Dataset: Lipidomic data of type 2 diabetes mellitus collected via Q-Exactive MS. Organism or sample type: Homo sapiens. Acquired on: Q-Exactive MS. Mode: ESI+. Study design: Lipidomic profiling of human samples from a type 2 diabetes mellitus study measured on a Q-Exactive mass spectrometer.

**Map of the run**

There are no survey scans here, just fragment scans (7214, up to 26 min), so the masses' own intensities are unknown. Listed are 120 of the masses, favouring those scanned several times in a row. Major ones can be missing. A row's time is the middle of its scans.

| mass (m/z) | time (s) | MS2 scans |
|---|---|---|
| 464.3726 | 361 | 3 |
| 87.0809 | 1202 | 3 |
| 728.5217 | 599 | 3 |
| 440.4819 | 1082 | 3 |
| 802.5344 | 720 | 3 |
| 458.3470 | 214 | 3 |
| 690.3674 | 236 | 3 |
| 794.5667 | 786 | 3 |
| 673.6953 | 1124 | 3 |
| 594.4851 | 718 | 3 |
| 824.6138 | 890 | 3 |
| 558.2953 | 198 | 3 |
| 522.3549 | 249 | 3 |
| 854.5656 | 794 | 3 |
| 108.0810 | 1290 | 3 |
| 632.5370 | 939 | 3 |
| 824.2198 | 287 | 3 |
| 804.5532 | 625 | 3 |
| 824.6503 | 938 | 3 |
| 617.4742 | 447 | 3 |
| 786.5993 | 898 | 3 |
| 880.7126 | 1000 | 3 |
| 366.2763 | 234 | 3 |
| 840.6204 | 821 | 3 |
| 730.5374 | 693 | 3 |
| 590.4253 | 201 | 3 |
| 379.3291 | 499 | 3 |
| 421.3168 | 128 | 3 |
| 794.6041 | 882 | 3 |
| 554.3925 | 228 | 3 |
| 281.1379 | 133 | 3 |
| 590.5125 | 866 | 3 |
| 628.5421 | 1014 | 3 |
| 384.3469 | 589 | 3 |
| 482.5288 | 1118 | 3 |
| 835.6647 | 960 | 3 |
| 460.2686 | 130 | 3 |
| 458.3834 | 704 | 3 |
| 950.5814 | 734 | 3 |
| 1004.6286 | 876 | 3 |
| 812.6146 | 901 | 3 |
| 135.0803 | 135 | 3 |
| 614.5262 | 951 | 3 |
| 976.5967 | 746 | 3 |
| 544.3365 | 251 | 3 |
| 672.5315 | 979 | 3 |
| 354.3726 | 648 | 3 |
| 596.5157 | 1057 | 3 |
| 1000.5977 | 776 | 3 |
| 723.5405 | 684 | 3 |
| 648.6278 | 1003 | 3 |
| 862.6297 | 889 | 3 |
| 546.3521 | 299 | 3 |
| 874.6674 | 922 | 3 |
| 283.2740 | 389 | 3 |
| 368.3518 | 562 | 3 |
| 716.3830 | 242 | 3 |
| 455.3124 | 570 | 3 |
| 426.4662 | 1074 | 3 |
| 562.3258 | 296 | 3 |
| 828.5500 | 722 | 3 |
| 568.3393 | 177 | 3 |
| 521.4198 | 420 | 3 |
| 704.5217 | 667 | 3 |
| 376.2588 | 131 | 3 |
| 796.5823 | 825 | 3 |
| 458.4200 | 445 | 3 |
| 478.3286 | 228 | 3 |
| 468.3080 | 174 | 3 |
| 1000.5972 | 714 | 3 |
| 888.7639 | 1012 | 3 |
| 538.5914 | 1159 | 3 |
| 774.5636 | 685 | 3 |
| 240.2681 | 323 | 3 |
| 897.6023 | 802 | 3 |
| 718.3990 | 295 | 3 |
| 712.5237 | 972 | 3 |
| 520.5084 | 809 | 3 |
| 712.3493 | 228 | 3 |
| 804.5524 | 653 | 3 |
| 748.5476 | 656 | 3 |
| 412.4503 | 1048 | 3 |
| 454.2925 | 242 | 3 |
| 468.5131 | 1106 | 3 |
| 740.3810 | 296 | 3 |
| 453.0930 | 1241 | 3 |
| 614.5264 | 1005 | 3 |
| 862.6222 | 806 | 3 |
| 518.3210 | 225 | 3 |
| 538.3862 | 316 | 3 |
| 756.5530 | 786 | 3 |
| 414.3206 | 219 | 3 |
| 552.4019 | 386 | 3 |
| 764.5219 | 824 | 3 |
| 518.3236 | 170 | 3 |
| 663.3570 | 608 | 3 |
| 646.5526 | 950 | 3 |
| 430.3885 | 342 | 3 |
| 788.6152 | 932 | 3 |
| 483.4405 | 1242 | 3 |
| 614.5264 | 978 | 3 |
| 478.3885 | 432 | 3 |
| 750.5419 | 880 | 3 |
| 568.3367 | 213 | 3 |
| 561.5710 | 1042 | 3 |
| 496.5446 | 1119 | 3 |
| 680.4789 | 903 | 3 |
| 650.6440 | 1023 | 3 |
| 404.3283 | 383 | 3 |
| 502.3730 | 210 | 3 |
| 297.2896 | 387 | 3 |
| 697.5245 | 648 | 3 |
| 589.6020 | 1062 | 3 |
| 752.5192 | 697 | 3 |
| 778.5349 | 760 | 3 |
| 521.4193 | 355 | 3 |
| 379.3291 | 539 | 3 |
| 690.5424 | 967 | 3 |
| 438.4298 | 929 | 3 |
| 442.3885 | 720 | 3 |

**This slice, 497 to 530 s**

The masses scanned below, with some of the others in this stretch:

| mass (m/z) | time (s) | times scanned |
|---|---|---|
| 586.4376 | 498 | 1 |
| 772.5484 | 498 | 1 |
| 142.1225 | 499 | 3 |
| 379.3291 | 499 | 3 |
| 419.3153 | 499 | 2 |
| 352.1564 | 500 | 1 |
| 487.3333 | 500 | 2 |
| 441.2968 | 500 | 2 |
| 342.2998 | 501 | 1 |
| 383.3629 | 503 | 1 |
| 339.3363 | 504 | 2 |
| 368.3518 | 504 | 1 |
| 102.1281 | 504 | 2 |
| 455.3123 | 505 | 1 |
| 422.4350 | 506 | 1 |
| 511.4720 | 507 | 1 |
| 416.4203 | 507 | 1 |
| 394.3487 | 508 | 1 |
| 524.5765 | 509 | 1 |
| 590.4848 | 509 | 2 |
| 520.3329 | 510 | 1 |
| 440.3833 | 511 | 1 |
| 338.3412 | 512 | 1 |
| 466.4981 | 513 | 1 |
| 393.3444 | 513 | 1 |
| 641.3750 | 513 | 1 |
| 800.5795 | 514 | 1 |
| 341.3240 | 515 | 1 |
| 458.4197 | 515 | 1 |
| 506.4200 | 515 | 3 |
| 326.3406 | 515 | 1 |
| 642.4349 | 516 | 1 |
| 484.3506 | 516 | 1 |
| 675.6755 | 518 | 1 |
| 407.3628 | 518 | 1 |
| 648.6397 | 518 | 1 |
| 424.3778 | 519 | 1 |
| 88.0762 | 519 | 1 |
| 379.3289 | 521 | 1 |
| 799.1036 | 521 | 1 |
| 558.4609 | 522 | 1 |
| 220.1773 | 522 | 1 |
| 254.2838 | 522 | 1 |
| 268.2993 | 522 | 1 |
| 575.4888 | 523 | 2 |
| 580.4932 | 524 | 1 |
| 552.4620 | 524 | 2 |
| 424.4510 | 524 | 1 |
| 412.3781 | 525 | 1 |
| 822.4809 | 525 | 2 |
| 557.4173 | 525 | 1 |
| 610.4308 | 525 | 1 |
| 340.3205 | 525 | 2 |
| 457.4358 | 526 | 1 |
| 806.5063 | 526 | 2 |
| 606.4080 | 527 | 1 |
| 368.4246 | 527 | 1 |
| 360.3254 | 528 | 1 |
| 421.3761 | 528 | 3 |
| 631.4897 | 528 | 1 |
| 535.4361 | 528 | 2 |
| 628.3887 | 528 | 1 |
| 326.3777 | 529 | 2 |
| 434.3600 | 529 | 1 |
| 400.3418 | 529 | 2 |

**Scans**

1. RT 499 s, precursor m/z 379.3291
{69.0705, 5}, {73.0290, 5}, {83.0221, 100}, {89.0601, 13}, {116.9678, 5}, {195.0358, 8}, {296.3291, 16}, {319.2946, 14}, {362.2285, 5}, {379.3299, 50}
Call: Low-mass fragments fit 89.0601 C4H9O2+, 73.0290 C3H5O2+.

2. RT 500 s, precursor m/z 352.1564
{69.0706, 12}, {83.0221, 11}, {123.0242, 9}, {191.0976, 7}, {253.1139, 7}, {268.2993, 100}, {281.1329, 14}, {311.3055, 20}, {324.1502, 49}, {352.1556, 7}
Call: Not annotated.

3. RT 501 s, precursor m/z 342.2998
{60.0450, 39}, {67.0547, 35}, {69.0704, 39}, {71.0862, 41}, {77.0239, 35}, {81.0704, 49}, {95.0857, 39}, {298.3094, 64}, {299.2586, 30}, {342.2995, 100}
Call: The ion is C20H40NO3+.
Fragment ions: 342.2995 C20H40NO3+ precursor | 299.2586 C18H35O3+ (C2H5N lost) | 95.0857 C7H11+ | 81.0704 C6H9+ | 77.0239 C2H5O3+ | 71.0862 C5H11+ | 69.0704 C5H9+ | 67.0547 C5H7+ | 60.0450 C2H6NO+

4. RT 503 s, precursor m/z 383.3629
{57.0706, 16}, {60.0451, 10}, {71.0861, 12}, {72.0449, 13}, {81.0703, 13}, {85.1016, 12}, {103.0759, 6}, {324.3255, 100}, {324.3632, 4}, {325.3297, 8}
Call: Best ion formula, uncertain: C23H47N2O2+.

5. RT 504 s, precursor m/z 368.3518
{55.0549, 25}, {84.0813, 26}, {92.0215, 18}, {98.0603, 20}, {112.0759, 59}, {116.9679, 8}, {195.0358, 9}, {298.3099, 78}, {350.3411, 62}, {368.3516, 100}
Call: Ion C23H46NO2+, likely [M+H]+ of C23H45NO2; structure open.
Fragment ions: 368.3516 C23H46NO2+ precursor | 298.3099 C19H40NO+ (C4H6O lost) | 112.0759 C6H10NO+ | 98.0603 C5H8NO+ | 84.0813 C5H10N+ | 55.0549 C4H7+

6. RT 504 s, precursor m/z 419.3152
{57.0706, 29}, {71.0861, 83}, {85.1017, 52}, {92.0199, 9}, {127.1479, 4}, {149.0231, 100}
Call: Ion C26H43O4+, likely [M+H]+ of C26H42O4; structure open.
Fragment ions: 149.0231 C8H5O3+ | 85.1017 C6H13+ | 71.0861 C5H11+ | 57.0706 C4H9+

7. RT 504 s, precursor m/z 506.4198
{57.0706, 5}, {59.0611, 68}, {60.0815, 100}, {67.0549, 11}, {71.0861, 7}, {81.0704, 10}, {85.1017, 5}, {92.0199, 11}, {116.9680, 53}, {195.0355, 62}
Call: Best ion formula, uncertain: C31H56NO4+. The call may need more than this one scan. Some main peaks are unassigned, so the spectrum may be mixed.

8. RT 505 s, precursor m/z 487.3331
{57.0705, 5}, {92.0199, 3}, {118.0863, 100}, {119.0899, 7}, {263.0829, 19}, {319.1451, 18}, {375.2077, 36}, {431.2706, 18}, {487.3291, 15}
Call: The ion is C30H48O3P+. A better scan would help confirm this.

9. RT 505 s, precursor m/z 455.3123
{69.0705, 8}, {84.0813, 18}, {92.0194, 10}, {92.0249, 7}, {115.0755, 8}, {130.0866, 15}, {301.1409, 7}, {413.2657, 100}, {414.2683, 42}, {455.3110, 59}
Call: Precursor loses C3H6 to 413.2657. Low-mass fragments fit 130.0866 C6H12NO2+, 115.0755 C6H11O2+, 92.0249 C4H2N3+, 84.0813 C5H10N+, 69.0705 C5H9+. Possible markers: 84.0813 (lysine or pipecolate immonium).

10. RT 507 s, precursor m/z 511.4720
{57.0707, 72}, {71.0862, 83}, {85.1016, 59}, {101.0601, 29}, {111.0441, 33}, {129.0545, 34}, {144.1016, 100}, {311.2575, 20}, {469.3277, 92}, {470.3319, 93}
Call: The ion is C32H63O4+.
Fragment ions: 311.2575 C19H35O3+ | 129.0545 C6H9O3+ | 111.0441 C6H7O2+ | 101.0601 C5H9O2+ | 85.1016 C6H13+ | 71.0862 C5H11+ | 57.0707 C4H9+

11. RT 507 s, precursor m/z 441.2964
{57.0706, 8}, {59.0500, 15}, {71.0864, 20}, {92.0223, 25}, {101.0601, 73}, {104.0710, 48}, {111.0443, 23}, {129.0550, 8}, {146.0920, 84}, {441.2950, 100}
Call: Low-mass fragments fit 129.0550 C6H9O3+, 111.0443 C6H7O2+, 104.0710 C4H10NO2+, 101.0601 C5H9O2+.

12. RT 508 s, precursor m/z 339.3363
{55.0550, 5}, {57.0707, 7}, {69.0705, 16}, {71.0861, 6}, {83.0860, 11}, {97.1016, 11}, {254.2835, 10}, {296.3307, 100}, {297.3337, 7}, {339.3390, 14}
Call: [M+H]+ of C21H42N2O; a weak lead is [(Z)-icos-11-enyl]urea, CCCCCCCCC=CCCCCCCCCCCNC(N)=O or something close to it. Likely class: Carboximidic acids and derivatives.
Fragment ions: 339.3390 C21H43N2O+ precursor | 296.3307 C20H42N+ (HNCO lost) | 97.1016 C7H13+ | 83.0860 C6H11+ | 71.0861 C5H11+ | 69.0705 C5H9+ | 57.0707 C4H9+ | 55.0550 C4H7+

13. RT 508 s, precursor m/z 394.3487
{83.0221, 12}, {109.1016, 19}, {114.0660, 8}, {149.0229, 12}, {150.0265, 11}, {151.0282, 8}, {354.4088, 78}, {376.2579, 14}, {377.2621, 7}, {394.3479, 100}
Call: Low-mass fragments fit 114.0660 C4H8N3O+, 109.1016 C8H13+.

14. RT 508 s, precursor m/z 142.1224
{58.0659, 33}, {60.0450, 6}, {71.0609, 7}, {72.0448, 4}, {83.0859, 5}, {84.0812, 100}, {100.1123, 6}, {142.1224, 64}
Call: Ion C8H16NO+, likely [M+H]+ of C8H15NO; structure open.
Fragment ions: 142.1224 C8H16NO+ precursor | 100.1123 C6H14N+ (C2H2O lost) | 84.0812 C5H10N+ (C3H6O lost) | 83.0859 C6H11+ (C2H5NO lost) | 72.0448 C3H6NO+ (C5H10 lost) | 60.0450 C2H6NO+ (C6H10 lost) | 58.0659 C3H8N+ (C5H8O lost)

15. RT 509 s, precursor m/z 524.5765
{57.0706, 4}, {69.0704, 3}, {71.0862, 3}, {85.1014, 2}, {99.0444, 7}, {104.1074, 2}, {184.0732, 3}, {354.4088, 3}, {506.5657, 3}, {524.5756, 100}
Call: Low-mass fragments fit 104.1074 C5H14NO+, 99.0444 C5H7O2+, 85.1014 C6H13+, 71.0862 C5H11+, 69.0704 C5H9+. Possible markers: 104.1074 (choline).

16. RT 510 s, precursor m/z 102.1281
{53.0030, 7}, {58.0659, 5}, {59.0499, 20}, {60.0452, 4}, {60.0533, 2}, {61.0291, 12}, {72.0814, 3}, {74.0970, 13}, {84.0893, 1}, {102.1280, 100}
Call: Best ion formula, uncertain: C6H16N+.

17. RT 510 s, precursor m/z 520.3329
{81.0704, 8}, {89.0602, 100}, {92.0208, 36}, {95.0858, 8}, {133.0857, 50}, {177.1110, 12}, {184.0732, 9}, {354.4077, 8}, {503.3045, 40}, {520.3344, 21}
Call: Likely undecaethylene glycol, OCCOCCOCCOCCOCCOCCOCCOCCOCCOCCOCCO (C22H46O12, [M+NH4]+).
Chance of each structure for C22H46O12 [M+NH4]+: undecaethylene glycol, OCCOCCOCCOCCOCCOCCOCCOCCOCCOCCOCCO: 81% | none of these: 19%
Fragment ions: 520.3344 C22H50NO12+ precursor | 133.0857 C6H13O3+ (*CCOCCOCCO) | 95.0858 C7H11+ | 89.0602 C4H9O2+ (*CCOCCO) | 81.0704 C6H9+

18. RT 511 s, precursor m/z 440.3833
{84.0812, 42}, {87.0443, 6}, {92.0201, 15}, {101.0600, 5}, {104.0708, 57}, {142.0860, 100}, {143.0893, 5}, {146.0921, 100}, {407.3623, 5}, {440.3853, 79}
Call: Low-mass fragments fit 146.0921 C5H12N3O2+, 142.0860 C7H12NO2+, 104.0708 C4H10NO2+, 101.0600 C5H9O2+, 87.0443 C4H7O2+, 84.0812 C5H10N+. Possible markers: 84.0812 (lysine or pipecolate immonium). Candidate ion formulas, none certain: C25H50N3O3+, score 0.28.

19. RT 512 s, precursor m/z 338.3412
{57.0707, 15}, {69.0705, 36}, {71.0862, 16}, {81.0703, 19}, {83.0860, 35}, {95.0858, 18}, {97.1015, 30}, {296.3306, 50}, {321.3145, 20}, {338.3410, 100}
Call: Ion C22H44NO+, likely [M+H]+ of C22H43NO; structure open.
Fragment ions: 338.3410 C22H44NO+ precursor | 97.1015 C7H13+ | 95.0858 C7H11+ | 83.0860 C6H11+ | 81.0703 C6H9+ | 71.0862 C5H11+ | 69.0705 C5H9+ | 57.0707 C4H9+

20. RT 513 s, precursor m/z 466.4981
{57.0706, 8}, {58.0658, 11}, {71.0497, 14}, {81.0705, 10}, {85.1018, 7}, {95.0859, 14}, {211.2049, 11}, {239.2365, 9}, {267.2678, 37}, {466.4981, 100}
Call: Ion C31H64NO+, likely [M]+ of C31H64NO; structure open.
Chance of each structure for C31H64NO [M]+: CCCCCCCCCCCCCC(=O)CCCC[N+](C)(C)CCCCCCCCCCC (in silico): 17% | none of these: 83%
Fragment ions: 466.4981 C31H64NO+ precursor | 267.2678 C18H35O+ | 239.2365 C16H31O+ | 95.0859 C7H11+ | 85.1018 C6H13+ | 81.0705 C6H9+ | 71.0497 C4H7O+ | 58.0658 C3H8N+ | 57.0706 C4H9+

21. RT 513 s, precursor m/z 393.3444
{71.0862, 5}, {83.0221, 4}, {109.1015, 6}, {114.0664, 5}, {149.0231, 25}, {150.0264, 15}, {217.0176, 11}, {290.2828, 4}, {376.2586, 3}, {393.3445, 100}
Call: Low-mass fragments fit 149.0231 C8H5O3+, 114.0664 C4H8N3O+, 109.1015 C8H13+, 71.0862 C5H11+. Possible markers: 149.0231 (phthalate).

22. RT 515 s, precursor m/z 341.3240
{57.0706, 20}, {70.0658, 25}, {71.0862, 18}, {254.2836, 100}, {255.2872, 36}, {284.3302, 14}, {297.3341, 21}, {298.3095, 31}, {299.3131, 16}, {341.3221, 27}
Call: Precursor loses CO2 to 297.3341. Low-mass fragments fit 71.0862 C5H11+, 70.0658 C4H8N+. Possible markers: 70.0658 (proline immonium).

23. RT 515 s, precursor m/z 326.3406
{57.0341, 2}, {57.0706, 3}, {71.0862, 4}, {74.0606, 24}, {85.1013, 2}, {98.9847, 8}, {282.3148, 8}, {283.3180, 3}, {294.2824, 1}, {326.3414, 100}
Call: Ion C21H44NO+, likely [M+H]+ of C21H43NO; structure open.
Chance of each structure for C21H43NO [M+H]+: N-methyl-N-octadecylacetamide, CCCCCCCCCCCCCCCCCCN(C)C(C)=O: 6% | N-nonadecylacetamide, CCCCCCCCCCCCCCCCCCCNC(C)=O: 5% | none of these: 89%
Fragment ions: 326.3414 C21H44NO+ precursor | 85.1013 C6H13+ | 74.0606 C3H8NO+ | 71.0862 C5H11+ | 57.0706 C4H9+ | 57.0341 C3H5O+

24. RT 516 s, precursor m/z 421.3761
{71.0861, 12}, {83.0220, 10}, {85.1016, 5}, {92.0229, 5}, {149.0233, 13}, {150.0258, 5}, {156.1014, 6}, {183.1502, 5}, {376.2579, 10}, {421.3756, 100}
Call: Low-mass fragments fit 85.1016 C6H13+, 71.0861 C5H11+.

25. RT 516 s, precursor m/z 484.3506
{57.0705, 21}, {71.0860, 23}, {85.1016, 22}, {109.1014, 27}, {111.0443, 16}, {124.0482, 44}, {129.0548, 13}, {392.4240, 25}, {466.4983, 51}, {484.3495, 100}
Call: Low-mass fragments fit 129.0548 C6H9O3+, 111.0443 C6H7O2+, 109.1014 C8H13+, 85.1016 C6H13+, 71.0860 C5H11+, 57.0705 C4H9+.

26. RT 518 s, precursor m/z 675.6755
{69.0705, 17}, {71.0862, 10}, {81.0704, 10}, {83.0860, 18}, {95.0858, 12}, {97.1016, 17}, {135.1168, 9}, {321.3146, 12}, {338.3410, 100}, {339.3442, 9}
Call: The ion is C44H87N2O2+.

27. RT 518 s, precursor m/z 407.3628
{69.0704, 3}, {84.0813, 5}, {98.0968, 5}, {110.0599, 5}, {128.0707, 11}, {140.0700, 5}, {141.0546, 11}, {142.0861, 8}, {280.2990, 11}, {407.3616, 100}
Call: Low-mass fragments fit 142.0861 C7H12NO2+, 141.0546 C7H9O3+, 128.0707 C6H10NO2+, 110.0599 C6H8NO+, 98.0968 C6H12N+, 84.0813 C5H10N+, 69.0704 C5H9+. Possible markers: 84.0813 (lysine or pipecolate immonium).

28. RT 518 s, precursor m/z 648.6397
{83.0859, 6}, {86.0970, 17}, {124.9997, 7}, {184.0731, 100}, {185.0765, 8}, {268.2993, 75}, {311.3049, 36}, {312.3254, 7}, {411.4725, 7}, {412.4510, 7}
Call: Low-mass fragments fit 86.0970 C5H12N+, 83.0859 C6H11+.

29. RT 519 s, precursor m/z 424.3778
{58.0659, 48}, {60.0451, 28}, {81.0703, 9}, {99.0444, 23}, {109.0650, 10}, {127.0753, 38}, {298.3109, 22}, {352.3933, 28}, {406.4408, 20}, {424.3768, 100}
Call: Best ion formula, uncertain: C26H50NO3+. This ion alone may not settle the call.
Fragment ions: 424.3768 C26H50NO3+ precursor | 352.3933 C24H50N+ (C2O3 lost) | 298.3109 C19H40NO+ | 127.0753 C7H11O2+ | 109.0650 C7H9O+ | 99.0444 C5H7O2+ | 81.0703 C6H9+

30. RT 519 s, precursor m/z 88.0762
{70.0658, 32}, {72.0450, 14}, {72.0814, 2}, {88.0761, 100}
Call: Ion C4H10NO+, likely [M+H]+ of C4H9NO; structure open.
Fragment ions: 88.0761 C4H10NO+ precursor | 72.0450 C3H6NO+ (CH4 lost) | 70.0658 C4H8N+ (H2O lost)

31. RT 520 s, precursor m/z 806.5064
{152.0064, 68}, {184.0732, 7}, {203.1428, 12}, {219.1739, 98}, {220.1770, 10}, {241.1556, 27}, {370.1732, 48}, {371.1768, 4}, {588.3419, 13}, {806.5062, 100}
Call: [M+Na]+ of C48H69N3O6; best candidate, uncertain: Irganox 3114, CC(C)(C)c1cc(Cn2c(=O)n(Cc3cc(C(C)(C)C)c(O)c(C(C)(C)C)c3)c(=O)n(Cc3cc(C(C)(C)C)c(O)c(C(C)(C)C)c3)c2=O)cc(C(C)(C)C)c1O. Likely class: Benzene and substituted derivatives.
Chance of each structure for C48H69N3O6 [M+Na]+: Irganox 3114, CC(C)(C)c1cc(Cn2c(=O)n(Cc3cc(C(C)(C)C)c(O)c(C(C)(C)C)c3)c(=O)n(Cc3cc(C(C)(C)C)c(O)c(C(C)(C)C)c3)c2=O)cc(C(C)(C)C)c1O: 69% | none of these: 31%
Fragment ions: 806.5062 C48H69N3NaO6+ precursor | 588.3419 C33H47N3NaO5+ | 370.1732 C18H25N3NaO4+ | 241.1556 C12H21N2O3+ | 219.1739 C15H23O+ | 203.1428 C14H19O+ | 152.0064 C3H3N3NaO3+

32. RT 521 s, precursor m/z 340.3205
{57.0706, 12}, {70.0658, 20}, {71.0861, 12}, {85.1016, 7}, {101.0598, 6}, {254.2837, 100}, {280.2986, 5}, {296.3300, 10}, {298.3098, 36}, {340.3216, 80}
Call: The ion is C21H42NO2+.
Fragment ions: 340.3216 C21H42NO2+ precursor | 254.2837 C17H36N+ (C4H6O2 lost) | 101.0598 C5H9O2+ | 85.1016 C6H13+ | 71.0861 C5H11+ | 70.0658 C4H8N+ | 57.0706 C4H9+

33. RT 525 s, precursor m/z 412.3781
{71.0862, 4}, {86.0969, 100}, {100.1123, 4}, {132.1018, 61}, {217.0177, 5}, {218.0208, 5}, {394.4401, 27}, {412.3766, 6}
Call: The ion is C25H50NO3+. Likely class: Carboxylic acids and derivatives.
Fragment ions: 412.3766 C25H50NO3+ precursor | 132.1018 C6H14NO2+ | 100.1123 C6H14N+ | 86.0969 C5H12N+

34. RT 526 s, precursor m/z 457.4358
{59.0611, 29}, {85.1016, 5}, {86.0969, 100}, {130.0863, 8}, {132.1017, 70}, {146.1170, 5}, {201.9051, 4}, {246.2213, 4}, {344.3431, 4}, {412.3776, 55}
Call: Ion C27H57N2O3+, likely [M+NH4]+ of C27H53NO3; structure open. Likely class: Carboxylic acids and derivatives.
Chance of each structure for C27H53NO3 [M+NH4]+: 2-(henicosanoylamino)-4-methylpentanoic acid, CCCCCCCCCCCCCCCCCCCCC(=O)NC(CC(C)C)C(=O)O (in silico): 17% | 2-(henicosanoylamino)-3-methylpentanoic acid, CCCCCCCCCCCCCCCCCCCCC(=O)NC(C(=O)O)C(C)CC (in silico): 3% | none of these: 80%
Fragment ions: 146.1170 C7H16NO2+ | 132.1017 C6H14NO2+ | 130.0863 C6H12NO2+ | 86.0969 C5H12N+ | 85.1016 C6H13+ | 59.0611 C2H7N2+

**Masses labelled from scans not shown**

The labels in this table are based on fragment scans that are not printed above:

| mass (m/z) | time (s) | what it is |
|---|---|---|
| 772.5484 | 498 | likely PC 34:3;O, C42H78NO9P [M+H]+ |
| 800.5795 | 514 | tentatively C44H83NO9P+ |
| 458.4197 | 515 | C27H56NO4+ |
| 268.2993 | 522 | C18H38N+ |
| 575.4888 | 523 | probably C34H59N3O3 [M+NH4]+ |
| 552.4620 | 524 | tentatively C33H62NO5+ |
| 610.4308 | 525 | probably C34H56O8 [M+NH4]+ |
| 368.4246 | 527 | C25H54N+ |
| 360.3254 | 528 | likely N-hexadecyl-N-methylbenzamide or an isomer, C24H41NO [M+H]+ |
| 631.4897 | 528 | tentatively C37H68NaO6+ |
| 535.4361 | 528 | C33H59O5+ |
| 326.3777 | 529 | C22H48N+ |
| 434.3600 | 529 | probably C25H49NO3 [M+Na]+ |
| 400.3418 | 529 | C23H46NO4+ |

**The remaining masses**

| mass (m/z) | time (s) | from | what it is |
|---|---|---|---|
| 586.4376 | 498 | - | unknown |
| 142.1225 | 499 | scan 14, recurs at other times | probably C8H15NO [M+H]+ (perhaps background, or a peak's tail) |
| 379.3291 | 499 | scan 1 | unknown |
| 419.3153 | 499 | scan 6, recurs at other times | probably C26H42O4 [M+H]+ (perhaps background, or a peak's tail) |
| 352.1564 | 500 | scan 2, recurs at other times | unknown (perhaps background, or a peak's tail) |
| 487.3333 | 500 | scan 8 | probably C30H48O3P+ |
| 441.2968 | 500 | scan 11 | unknown |
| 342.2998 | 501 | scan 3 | C20H40NO3+ |
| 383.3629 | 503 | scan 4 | tentatively C23H47N2O2+ |
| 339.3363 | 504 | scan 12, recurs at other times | tentatively [(Z)-icos-11-enyl]urea or an isomer, C21H42N2O [M+H]+ (perhaps background, or a peak's tail) |
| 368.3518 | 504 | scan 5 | probably C23H45NO2 [M+H]+ |
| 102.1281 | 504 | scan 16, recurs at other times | tentatively C6H16N+ (perhaps background, or a peak's tail) |
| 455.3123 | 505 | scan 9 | unknown |
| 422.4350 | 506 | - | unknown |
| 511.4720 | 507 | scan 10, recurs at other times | C32H63O4+ (perhaps background, or a peak's tail) |
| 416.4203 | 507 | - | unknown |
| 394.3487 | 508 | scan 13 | unknown |
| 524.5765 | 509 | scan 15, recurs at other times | unknown (perhaps background, or a peak's tail) |
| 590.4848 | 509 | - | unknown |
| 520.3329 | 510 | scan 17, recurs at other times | likely undecaethylene glycol, C22H46O12 [M+NH4]+, usually a lab contaminant (perhaps background, or a peak's tail) |
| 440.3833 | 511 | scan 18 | unknown |
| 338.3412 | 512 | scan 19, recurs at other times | probably C22H43NO [M+H]+ (perhaps background, or a peak's tail) |
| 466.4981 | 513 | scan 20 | probably C31H64NO [M]+ |
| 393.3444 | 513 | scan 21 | unknown |
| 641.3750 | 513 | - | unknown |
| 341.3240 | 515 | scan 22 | unknown |
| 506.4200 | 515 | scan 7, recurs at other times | tentatively C31H56NO4+ (the spectrum may be mixed) (perhaps background, or a peak's tail) |
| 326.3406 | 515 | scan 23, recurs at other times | probably C21H43NO [M+H]+ (perhaps background, or a peak's tail) |
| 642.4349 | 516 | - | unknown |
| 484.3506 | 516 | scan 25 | unknown |
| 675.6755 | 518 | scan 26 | probably C44H87N2O2+ |
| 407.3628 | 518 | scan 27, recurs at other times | unknown (perhaps background, or a peak's tail) |
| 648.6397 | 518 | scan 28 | unknown |
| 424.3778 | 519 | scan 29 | tentatively C26H50NO3+ |
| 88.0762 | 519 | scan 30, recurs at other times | probably C4H9NO [M+H]+ (perhaps background, or a peak's tail) |
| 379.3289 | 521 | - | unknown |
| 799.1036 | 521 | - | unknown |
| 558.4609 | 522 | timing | probably [M+H]+ of the molecule that gives 575.4888 (C34H59N3O3) |
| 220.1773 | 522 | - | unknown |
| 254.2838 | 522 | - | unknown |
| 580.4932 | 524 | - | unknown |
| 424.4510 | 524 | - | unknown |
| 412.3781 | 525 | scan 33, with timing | probably [M+H]+ of the molecule that gives 434.3600 (C25H49NO3) |
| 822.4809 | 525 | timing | probably [M+K]+ of the molecule that gives 806.5063 (tentatively Irganox 3114), usually a lab contaminant |
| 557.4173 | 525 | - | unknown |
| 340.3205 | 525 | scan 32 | C21H42NO2+ |
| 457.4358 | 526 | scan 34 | probably C27H53NO3 [M+NH4]+ |
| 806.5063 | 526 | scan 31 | tentatively Irganox 3114, C48H69N3O6 [M+Na]+, usually a lab contaminant |
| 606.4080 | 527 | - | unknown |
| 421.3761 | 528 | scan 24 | unknown |
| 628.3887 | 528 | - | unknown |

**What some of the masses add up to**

- At 523 s, 2 masses probably come from one molecule, C34H59N3O3: 575.4888 [M+NH4]+ and 558.4609 [M+H]+.
- At 526 s, 2 masses probably come from one molecule, tentatively Irganox 3114 (C48H69N3O6), usually a lab contaminant: 806.5063 [M+Na]+ and 822.4809 [M+K]+.
- At 529 s, 2 masses probably come from one molecule, C25H49NO3: 434.3600 [M+Na]+ and 412.3781 [M+H]+.